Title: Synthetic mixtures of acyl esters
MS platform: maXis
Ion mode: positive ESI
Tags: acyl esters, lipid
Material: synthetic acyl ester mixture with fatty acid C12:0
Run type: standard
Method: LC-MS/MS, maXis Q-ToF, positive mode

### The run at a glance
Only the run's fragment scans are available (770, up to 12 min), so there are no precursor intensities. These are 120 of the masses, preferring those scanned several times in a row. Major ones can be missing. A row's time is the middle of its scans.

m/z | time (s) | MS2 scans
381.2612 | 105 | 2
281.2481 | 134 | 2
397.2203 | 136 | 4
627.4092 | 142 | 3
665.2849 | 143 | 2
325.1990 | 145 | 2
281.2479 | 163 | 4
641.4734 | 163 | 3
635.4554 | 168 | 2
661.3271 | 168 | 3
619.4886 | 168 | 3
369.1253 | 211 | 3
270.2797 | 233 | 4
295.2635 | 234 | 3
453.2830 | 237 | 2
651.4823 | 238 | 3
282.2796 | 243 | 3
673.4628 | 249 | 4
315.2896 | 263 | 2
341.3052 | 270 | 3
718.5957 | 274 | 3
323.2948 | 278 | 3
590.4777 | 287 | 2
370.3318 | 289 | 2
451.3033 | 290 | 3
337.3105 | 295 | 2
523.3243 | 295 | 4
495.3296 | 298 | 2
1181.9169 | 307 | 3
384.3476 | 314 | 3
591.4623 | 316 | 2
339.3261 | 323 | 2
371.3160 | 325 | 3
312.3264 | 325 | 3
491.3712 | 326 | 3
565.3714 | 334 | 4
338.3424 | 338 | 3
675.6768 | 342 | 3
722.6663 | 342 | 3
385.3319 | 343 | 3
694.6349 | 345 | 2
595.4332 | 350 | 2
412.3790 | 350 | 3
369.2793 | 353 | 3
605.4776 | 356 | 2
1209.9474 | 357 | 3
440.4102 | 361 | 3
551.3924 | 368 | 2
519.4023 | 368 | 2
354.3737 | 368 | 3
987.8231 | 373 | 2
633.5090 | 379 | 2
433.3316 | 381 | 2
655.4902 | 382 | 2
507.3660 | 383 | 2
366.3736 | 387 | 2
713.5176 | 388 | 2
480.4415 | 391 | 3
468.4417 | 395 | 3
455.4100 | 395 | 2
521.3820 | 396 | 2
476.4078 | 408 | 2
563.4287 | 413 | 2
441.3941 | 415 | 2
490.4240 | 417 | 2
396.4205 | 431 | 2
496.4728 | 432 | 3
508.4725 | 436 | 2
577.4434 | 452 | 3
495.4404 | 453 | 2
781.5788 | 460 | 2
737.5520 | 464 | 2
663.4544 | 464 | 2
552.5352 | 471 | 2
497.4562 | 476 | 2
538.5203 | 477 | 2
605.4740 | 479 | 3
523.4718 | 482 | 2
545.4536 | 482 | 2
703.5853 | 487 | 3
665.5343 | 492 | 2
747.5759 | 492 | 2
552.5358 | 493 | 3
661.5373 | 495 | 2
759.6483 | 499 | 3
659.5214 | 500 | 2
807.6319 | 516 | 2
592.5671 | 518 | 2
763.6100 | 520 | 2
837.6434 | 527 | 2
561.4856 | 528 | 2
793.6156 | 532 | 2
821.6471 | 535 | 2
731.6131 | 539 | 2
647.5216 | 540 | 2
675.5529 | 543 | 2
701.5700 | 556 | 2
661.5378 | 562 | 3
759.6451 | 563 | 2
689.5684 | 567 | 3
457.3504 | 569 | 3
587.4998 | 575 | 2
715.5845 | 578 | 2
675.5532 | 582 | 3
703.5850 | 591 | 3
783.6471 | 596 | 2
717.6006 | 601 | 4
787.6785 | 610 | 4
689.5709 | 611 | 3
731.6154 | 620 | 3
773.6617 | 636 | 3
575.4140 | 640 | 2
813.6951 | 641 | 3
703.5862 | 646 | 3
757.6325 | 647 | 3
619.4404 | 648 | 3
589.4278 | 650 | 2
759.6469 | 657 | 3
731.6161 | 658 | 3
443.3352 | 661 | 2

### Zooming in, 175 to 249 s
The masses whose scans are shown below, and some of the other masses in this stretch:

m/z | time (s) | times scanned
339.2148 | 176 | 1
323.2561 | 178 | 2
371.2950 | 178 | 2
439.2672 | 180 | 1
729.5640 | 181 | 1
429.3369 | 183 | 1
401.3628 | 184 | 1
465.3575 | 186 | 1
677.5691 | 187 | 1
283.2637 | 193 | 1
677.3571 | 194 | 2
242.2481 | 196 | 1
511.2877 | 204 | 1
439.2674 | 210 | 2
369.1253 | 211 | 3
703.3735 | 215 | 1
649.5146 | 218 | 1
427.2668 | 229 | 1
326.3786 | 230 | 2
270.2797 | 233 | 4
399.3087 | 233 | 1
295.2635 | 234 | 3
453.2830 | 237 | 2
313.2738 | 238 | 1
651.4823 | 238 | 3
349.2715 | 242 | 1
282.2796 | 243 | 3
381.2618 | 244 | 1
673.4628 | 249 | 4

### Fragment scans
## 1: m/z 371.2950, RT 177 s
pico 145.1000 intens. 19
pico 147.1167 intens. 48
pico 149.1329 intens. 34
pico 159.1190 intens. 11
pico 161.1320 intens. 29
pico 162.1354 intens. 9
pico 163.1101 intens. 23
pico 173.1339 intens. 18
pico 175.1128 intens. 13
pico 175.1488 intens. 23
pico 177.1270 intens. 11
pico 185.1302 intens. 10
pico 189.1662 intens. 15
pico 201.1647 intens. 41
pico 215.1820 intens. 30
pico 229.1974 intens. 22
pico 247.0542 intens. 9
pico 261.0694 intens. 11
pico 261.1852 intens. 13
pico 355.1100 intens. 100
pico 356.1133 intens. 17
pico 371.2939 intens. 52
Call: Tentative composition C25H39O2+. This scan alone may not settle the call.

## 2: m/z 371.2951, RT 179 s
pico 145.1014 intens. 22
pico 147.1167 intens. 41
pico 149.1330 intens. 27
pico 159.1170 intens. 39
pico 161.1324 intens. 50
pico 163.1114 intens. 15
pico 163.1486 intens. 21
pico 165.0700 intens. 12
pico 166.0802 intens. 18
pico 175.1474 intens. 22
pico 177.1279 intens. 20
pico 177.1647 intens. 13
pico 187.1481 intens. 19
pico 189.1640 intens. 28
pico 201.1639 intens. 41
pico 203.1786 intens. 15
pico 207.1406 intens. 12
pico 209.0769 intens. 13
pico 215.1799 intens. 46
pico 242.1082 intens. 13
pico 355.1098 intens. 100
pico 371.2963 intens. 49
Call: Tentative composition C25H39O2+.
Annotated peaks:
- 371.2963: C25H39O2+ (precursor)
- 215.1799: C16H23+ (loss of C9H16O2)
- 203.1786: C15H23+ (loss of C10H16O2)
- 201.1639: C15H21+ (loss of C10H18O2)
- 189.1640: C14H21+ (loss of C11H18O2)
- 187.1481: C14H19+ (loss of C11H20O2)
- 177.1647: C13H21+ (loss of C12H18O2)
- 177.1279: C12H17O+ (loss of C13H22O)
- 175.1474: C13H19+ (loss of C12H20O2)
- 165.0700: C13H9+
- 163.1486: C12H19+
- 163.1114: C11H15O+
- 161.1324: C12H17+
- 159.1170: C12H15+
- 149.1330: C11H17+
- 147.1167: C11H15+
- 145.1014: C11H13+

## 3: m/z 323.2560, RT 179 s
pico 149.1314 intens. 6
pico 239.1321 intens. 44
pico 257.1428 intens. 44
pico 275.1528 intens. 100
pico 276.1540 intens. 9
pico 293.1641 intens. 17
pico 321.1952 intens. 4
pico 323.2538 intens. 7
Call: Tentative composition C18H36NaO3+. Another ion of the same compound would help confirm this. Much of the strong signal is not assigned to this ion.

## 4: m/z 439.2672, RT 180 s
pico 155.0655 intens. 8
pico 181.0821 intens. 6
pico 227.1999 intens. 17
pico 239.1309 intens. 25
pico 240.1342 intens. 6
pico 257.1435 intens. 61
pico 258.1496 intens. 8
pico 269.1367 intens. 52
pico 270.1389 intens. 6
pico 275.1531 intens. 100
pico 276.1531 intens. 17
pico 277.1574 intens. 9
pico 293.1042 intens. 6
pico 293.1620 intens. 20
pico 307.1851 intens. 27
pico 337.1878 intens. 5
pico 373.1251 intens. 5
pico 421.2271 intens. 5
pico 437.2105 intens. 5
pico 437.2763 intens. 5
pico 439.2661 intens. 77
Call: Ion formula C22H40NaO7+; adduct and structure open. This scan alone may not settle the call.

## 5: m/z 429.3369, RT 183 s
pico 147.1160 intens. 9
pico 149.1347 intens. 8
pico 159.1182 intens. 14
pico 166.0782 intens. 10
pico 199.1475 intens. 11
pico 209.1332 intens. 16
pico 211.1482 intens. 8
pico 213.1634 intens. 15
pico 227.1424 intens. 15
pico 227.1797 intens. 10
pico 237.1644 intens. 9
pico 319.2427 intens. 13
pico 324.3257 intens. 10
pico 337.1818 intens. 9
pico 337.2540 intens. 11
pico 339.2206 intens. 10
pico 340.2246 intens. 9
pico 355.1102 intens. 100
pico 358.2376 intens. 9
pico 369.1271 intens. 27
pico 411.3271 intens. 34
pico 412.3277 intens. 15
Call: Ion formula C28H45O3+; adduct and structure open. Much of the strong signal is not assigned to this ion.

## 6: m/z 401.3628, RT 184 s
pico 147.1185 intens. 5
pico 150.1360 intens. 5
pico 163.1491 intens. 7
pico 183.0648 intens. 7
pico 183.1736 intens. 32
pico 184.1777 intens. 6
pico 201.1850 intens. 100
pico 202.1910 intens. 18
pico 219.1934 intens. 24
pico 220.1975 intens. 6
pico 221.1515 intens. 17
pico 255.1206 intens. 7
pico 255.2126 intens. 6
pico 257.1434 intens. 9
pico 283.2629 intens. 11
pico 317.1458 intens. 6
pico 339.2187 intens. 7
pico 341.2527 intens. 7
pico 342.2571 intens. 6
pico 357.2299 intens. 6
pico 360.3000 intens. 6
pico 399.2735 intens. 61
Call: Ion formula C24H49O4+; adduct and structure open.
Annotated peaks:
- 283.2629: C18H35O2+ (loss of C6H14O2)
- 201.1850: C12H25O2+
- 183.1736: C12H23O+
- 163.1491: C12H19+

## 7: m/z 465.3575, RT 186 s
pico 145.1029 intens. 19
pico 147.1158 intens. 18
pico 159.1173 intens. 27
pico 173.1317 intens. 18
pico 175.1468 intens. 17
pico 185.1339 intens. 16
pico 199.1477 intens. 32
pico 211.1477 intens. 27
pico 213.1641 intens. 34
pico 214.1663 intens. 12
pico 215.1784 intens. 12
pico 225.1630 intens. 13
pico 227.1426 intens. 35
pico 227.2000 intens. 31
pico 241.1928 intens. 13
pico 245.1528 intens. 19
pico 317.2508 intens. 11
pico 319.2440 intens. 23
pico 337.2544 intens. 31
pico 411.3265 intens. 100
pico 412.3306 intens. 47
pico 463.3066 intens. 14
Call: C28H49O5+; most likely C28H48O5 as [M+H]+. No structure assigned. Likely class: Steroids and steroid derivatives.
Candidates for C28H48O5 [M+H]+, with the chance of each:
- CCCCOC(=O)CCC(C)C1CCC2C3C(O)CC4CC(O)CCC4(C)C3CC(O)C12C, p=0.19
- CC(C)COC(=O)CCC(C)C1CCC2C3C(O)CC4CC(O)CCC4(C)C3CC(O)C12C, p=0.15
- CC(CCC(=O)OC(C)(C)C)C1CCC2C3C(O)CC4CC(O)CCC4(C)C3CC(O)C12C, p=0.06
- something else, p=0.60
Annotated peaks:
- 411.3265: C28H43O2+ (loss of 3 H2O)
- 245.1528: C16H21O2+
- 227.2000: C14H27O2+
- 227.1426: C16H19O+
- 225.1630: C17H21+
- 213.1641: C16H21+
- 211.1477: C16H19+
- 199.1477: C15H19+
- 173.1317: C13H17+
- 159.1173: C12H15+

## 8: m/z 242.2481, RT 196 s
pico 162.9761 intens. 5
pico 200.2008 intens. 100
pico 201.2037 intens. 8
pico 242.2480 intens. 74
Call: C15H32NO+; most likely C15H31NO as [M+H]+. No structure assigned.
Candidates for C15H31NO [M+H]+, with the chance of each:
- 10-methyl-N-propan-2-ylundecanamide, CC(C)CCCCCCCCC(=O)NC(C)C, p=0.06
- N-(propan-2-yl)dodecanamide, CCCCCCCCCCCC(=O)NC(C)C, p=0.05
- N-propyldodecanamide, CCCCCCCCCCCC(=O)NCCC, p=0.04
- something else, p=0.85
Annotated peaks:
- 242.2480: C15H32NO+ (precursor)
- 200.2008: C12H26NO+ (loss of C3H6)

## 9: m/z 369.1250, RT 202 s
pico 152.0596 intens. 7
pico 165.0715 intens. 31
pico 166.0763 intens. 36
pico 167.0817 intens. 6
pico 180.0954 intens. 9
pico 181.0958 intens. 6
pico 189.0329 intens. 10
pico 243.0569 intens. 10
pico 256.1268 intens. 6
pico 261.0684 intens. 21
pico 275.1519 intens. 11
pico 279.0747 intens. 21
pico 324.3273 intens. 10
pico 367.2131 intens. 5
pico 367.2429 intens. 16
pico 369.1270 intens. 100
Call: Ion formula C21H22O4P+; adduct and structure open. This scan alone may not settle the call.

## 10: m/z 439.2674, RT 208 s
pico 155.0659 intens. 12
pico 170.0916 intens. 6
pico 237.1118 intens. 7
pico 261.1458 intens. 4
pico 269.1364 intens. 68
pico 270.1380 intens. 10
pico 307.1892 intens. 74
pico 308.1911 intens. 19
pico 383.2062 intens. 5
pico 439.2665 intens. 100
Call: C22H40NaO7+; most likely C22H40O7 as [M+Na]+. No structure assigned.

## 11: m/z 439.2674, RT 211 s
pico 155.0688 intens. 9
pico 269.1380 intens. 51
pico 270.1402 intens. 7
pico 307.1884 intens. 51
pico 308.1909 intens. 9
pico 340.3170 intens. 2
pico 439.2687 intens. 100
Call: C22H40NaO7+; most likely C22H40O7 as [M+Na]+. No structure assigned.
Annotated peaks:
- 439.2687: C22H40NaO7+ (precursor)
- 307.1884: C16H28NaO4+ (loss of C6H12O3)
- 269.1380: C14H21O5+
- 155.0688: C6H12NaO3+

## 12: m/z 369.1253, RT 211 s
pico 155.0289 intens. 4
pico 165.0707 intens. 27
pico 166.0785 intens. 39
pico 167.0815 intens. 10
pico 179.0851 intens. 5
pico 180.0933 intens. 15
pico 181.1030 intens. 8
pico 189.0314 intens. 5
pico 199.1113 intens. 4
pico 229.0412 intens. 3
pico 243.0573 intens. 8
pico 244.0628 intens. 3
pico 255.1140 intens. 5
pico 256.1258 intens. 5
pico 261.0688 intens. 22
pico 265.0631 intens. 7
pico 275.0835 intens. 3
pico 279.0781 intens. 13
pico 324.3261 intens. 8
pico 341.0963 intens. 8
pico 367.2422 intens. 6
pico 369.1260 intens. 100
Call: C21H22O4P+; most likely C21H21O4P as [M+H]+. No structure assigned. Likely class: Organic phosphoric acids and derivatives.
Candidates for C21H21O4P [M+H]+, with the chance of each:
- Tri-o-tolyl phosphate, Cc1ccccc1OP(=O)(Oc1ccccc1C)Oc1ccccc1C, p=0.21
- Tris(4-methylphenyl) phosphate, Cc1ccc(OP(=O)(Oc2ccc(C)cc2)Oc2ccc(C)cc2)cc1, p=0.15
- Tri-m-Tolyl Phosphate, Cc1cccc(OP(=O)(Oc2cccc(C)c2)Oc2cccc(C)c2)c1, p=0.11
- Cc1ccc(OP(=O)(Oc2cccc(C)c2)Oc2cccc(C)c2)cc1, p=0.03
- something else, p=0.50
Annotated peaks:
- 369.1260: C21H22O4P+ (precursor)
- 279.0781: C14H16O4P+ (loss of C7H6)
- 275.0835: C15H16O3P+ (loss of C6H6O)
- 265.0631: C13H14O4P+ (loss of C8H8)
- 199.1113: C14H15O+ (loss of C7H7O3P)
- 189.0314: C7H10O4P+ (loss of C14H12)
- 180.0933: C14H12+•
- 179.0851: C14H11+ (loss of C7H11O4P)
- 166.0785: C13H10+•
- 165.0707: C13H9+

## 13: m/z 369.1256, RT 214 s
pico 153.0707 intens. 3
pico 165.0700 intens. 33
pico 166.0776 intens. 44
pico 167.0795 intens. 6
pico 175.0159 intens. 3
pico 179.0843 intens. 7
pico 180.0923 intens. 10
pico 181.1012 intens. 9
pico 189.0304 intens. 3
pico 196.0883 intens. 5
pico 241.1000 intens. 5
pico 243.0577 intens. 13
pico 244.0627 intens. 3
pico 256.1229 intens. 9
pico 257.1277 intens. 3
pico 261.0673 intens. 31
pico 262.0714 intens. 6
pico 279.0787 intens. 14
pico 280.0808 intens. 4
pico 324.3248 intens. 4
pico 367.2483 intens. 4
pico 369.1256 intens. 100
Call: C21H22O4P+; most likely C21H21O4P as [M+H]+. No structure assigned. Likely class: Organic phosphoric acids and derivatives.
Candidates for C21H21O4P [M+H]+, with the chance of each:
- Tri-o-tolyl phosphate, Cc1ccccc1OP(=O)(Oc1ccccc1C)Oc1ccccc1C, p=0.21
- Tris(4-methylphenyl) phosphate, Cc1ccc(OP(=O)(Oc2ccc(C)cc2)Oc2ccc(C)cc2)cc1, p=0.15
- Tri-m-Tolyl Phosphate, Cc1cccc(OP(=O)(Oc2cccc(C)c2)Oc2cccc(C)c2)c1, p=0.11
- Cc1ccc(OP(=O)(Oc2cccc(C)c2)Oc2cccc(C)c2)cc1, p=0.03
- something else, p=0.50
Annotated peaks:
- 369.1256: C21H22O4P+ (precursor)
- 279.0787: C14H16O4P+ (loss of C7H6)
- 261.0673: C14H14O3P+ (loss of C7H8O)
- 196.0883: C14H12O+•
- 189.0304: C7H10O4P+ (loss of C14H12)
- 181.1012: C14H13+ (loss of C7H9O4P)
- 175.0159: C6H8O4P+ (loss of C15H14)
- 166.0776: C13H10+•
- 165.0700: C13H9+
- 153.0707: C12H9+

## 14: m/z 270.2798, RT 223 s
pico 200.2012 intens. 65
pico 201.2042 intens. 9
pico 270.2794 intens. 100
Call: C17H36NO+; most likely C17H35NO as [M+H]+. No structure assigned. Likely class: Fatty Acyls.
Annotated peaks:
- 270.2794: C17H36NO+ (precursor)
- 200.2012: C12H26NO+ (loss of C5H10)

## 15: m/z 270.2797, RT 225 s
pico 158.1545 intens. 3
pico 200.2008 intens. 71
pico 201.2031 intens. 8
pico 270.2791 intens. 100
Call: C17H36NO+; most likely C17H35NO as [M+H]+. No structure assigned. Likely class: Fatty Acyls.
Annotated peaks:
- 270.2791: C17H36NO+ (precursor)
- 200.2008: C12H26NO+ (loss of C5H10)
- 158.1545: C9H20NO+ (loss of C8H16)

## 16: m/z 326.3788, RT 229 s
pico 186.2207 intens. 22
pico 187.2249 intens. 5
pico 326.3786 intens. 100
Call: Tentatively Didecyl-dimethylammonium, CCCCCCCCCC[N+](C)(C)CCCCCCCCCC or a related isomer (C22H48N, [M]+). Likely class: Organonitrogen compounds. This scan alone may not settle the call.
Annotated peaks:
- 326.3786: C22H48N+ (precursor)
- 186.2207: C12H28N+ (loss of C10H20)

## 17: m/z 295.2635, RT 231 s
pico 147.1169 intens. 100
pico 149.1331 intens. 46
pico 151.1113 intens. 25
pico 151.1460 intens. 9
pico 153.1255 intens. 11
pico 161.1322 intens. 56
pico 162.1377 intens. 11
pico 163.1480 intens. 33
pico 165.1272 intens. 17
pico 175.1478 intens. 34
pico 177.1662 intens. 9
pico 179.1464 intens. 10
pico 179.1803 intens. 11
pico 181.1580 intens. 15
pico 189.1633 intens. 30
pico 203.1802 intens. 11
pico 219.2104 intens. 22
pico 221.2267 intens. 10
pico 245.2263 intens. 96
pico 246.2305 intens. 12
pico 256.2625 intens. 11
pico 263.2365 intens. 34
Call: C19H35O2+; most likely C19H34O2 as [M+H]+. No structure assigned. Likely class: Fatty Acyls.
Annotated peaks:
- 263.2365: C18H31O+ (loss of CH4O)
- 245.2263: C18H29+
- 221.2267: C16H29+ (loss of C3H6O2)
- 219.2104: C16H27+ (loss of C3H8O2)
- 181.1580: C12H21O+ (loss of C7H14O)
- 179.1803: C13H23+ (loss of C6H12O2)
- 165.1272: C11H17O+ (loss of C8H18O)
- 163.1480: C12H19+ (loss of C7H16O2)
- 161.1322: C12H17+
- 151.1113: C10H15O+ (loss of C9H20O)
- 149.1331: C11H17+ (loss of C8H18O2)
- 147.1169: C11H15+

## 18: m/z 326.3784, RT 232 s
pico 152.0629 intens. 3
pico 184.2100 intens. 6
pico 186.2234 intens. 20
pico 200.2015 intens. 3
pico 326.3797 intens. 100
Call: Tentatively Didecyl-dimethylammonium, CCCCCCCCCC[N+](C)(C)CCCCCCCCCC or a related isomer (C22H48N, [M]+).

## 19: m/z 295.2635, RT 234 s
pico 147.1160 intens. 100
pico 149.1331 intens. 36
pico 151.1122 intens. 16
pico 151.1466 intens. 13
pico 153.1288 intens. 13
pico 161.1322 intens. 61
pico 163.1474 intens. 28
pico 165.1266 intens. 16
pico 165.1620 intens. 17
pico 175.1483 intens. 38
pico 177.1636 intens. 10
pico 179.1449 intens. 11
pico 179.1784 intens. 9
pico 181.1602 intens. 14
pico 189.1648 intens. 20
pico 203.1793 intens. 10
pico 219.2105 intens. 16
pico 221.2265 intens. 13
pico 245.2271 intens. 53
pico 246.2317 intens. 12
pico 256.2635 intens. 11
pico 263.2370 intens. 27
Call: C19H35O2+; most likely C19H34O2 as [M+H]+. No structure assigned. Likely class: Fatty Acyls.
Annotated peaks:
- 263.2370: C18H31O+ (loss of CH4O)
- 245.2271: C18H29+
- 221.2265: C16H29+ (loss of C3H6O2)
- 219.2105: C16H27+ (loss of C3H8O2)
- 177.1636: C13H21+ (loss of C6H14O2)
- 165.1266: C11H17O+ (loss of C8H18O)
- 163.1474: C12H19+ (loss of C7H16O2)
- 161.1322: C12H17+
- 151.1122: C10H15O+ (loss of C9H20O)
- 149.1331: C11H17+ (loss of C8H18O2)
- 147.1160: C11H15+

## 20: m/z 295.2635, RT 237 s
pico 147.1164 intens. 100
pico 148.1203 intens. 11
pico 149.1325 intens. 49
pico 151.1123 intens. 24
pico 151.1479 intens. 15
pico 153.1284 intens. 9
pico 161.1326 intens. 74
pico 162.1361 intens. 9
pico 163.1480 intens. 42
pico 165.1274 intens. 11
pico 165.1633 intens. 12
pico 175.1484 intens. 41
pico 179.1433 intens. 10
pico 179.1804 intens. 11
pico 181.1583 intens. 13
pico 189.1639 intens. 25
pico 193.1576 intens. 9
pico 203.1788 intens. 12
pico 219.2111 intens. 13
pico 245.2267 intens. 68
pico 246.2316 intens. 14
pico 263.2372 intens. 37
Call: C19H35O2+; most likely C19H34O2 as [M+H]+. No structure assigned. Likely class: Fatty Acyls.
Annotated peaks:
- 263.2372: C18H31O+ (loss of CH4O)
- 245.2267: C18H29+
- 219.2111: C16H27+ (loss of C3H8O2)
- 181.1583: C12H21O+ (loss of C7H14O)
- 179.1804: C13H23+ (loss of C6H12O2)
- 179.1433: C12H19O+ (loss of C7H16O)
- 165.1633: C12H21+ (loss of C7H14O2)
- 165.1274: C11H17O+ (loss of C8H18O)
- 163.1480: C12H19+ (loss of C7H16O2)
- 161.1326: C12H17+
- 151.1479: C11H19+ (loss of C8H16O2)
- 151.1123: C10H15O+ (loss of C9H20O)
- 149.1325: C11H17+ (loss of C8H18O2)
- 147.1164: C11H15+

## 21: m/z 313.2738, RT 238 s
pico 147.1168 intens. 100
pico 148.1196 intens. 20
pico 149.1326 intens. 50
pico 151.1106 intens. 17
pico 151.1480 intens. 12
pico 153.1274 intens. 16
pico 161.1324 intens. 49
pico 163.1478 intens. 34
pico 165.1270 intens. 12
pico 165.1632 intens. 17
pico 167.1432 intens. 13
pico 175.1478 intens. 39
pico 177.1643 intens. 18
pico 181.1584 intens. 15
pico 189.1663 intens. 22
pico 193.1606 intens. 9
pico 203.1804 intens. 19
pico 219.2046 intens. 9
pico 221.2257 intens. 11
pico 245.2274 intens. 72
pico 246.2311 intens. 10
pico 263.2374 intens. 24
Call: C19H37O3+; most likely C19H36O3 as [M+H]+. No structure assigned.
Annotated peaks:
- 263.2374: C18H31O+
- 221.2257: C16H29+ (loss of C3H8O3)
- 181.1584: C12H21O+ (loss of C7H16O2)
- 167.1432: C11H19O+ (loss of C8H18O2)
- 165.1632: C12H21+ (loss of C7H16O3)
- 165.1270: C11H17O+
- 163.1478: C12H19+
- 161.1324: C12H17+
- 153.1274: C10H17O+ (loss of C9H20O2)
- 151.1480: C11H19+ (loss of C8H18O3)
- 149.1326: C11H17+
- 147.1168: C11H15+

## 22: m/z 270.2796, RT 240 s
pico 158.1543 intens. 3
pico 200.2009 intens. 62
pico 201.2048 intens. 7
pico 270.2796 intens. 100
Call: C17H36NO+; most likely C17H35NO as [M+H]+. No structure assigned. Likely class: Fatty Acyls.
Annotated peaks:
- 270.2796: C17H36NO+ (precursor)
- 200.2009: C12H26NO+ (loss of C5H10)
- 158.1543: C9H20NO+ (loss of C8H16)

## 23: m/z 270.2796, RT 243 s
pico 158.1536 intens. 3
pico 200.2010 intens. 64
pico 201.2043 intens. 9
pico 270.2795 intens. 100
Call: C17H36NO+; most likely C17H35NO as [M+H]+. No structure assigned. Likely class: Fatty Acyls.
Annotated peaks:
- 270.2795: C17H36NO+ (precursor)
- 200.2010: C12H26NO+ (loss of C5H10)
- 158.1536: C9H20NO+ (loss of C8H16)

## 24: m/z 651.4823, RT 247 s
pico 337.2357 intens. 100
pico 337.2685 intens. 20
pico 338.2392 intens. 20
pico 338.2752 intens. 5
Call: Tentative composition C36H68NaO8+. Another ion of the same compound would help confirm this.
Annotated peaks:
- 337.2357: C18H34NaO4+

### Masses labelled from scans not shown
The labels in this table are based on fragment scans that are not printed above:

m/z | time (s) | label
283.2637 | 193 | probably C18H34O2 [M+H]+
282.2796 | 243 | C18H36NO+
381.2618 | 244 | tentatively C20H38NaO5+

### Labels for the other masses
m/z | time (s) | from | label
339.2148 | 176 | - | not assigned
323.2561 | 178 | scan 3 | tentatively C18H36NaO3+ (the spectrum may be mixed)
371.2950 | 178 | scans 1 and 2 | tentatively C25H39O2+
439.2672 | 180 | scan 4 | probably C22H40NaO7+
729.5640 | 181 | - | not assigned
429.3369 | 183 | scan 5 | probably C28H45O3+ (the spectrum may be mixed)
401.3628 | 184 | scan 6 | C24H49O4+
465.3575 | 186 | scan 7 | probably C28H48O5 [M+H]+
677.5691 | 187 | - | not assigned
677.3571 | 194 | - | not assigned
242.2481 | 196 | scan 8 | probably C15H31NO [M+H]+
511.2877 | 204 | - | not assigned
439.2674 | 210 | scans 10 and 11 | probably C22H40O7 [M+Na]+
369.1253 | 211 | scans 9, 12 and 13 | probably C21H21O4P [M+H]+
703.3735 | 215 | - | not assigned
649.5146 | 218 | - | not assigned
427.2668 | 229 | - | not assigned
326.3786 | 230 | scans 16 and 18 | tentatively Didecyl-dimethylammonium or an isomer, C22H48N [M]+, usually a lab contaminant
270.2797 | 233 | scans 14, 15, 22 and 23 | probably C17H35NO [M+H]+
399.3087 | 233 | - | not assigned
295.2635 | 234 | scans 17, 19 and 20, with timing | probably [M+H-H2O]+ of the molecule that gives 313.2738 (C19H36O3)
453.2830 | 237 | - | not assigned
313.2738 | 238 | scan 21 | probably C19H36O3 [M+H]+
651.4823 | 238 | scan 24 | tentatively C36H68NaO8+
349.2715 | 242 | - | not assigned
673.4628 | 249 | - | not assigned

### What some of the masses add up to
- At 238 s, 2 masses probably come from one molecule, C19H36O3: 313.2738 [M+H]+ and 295.2635 [M+H-H2O]+.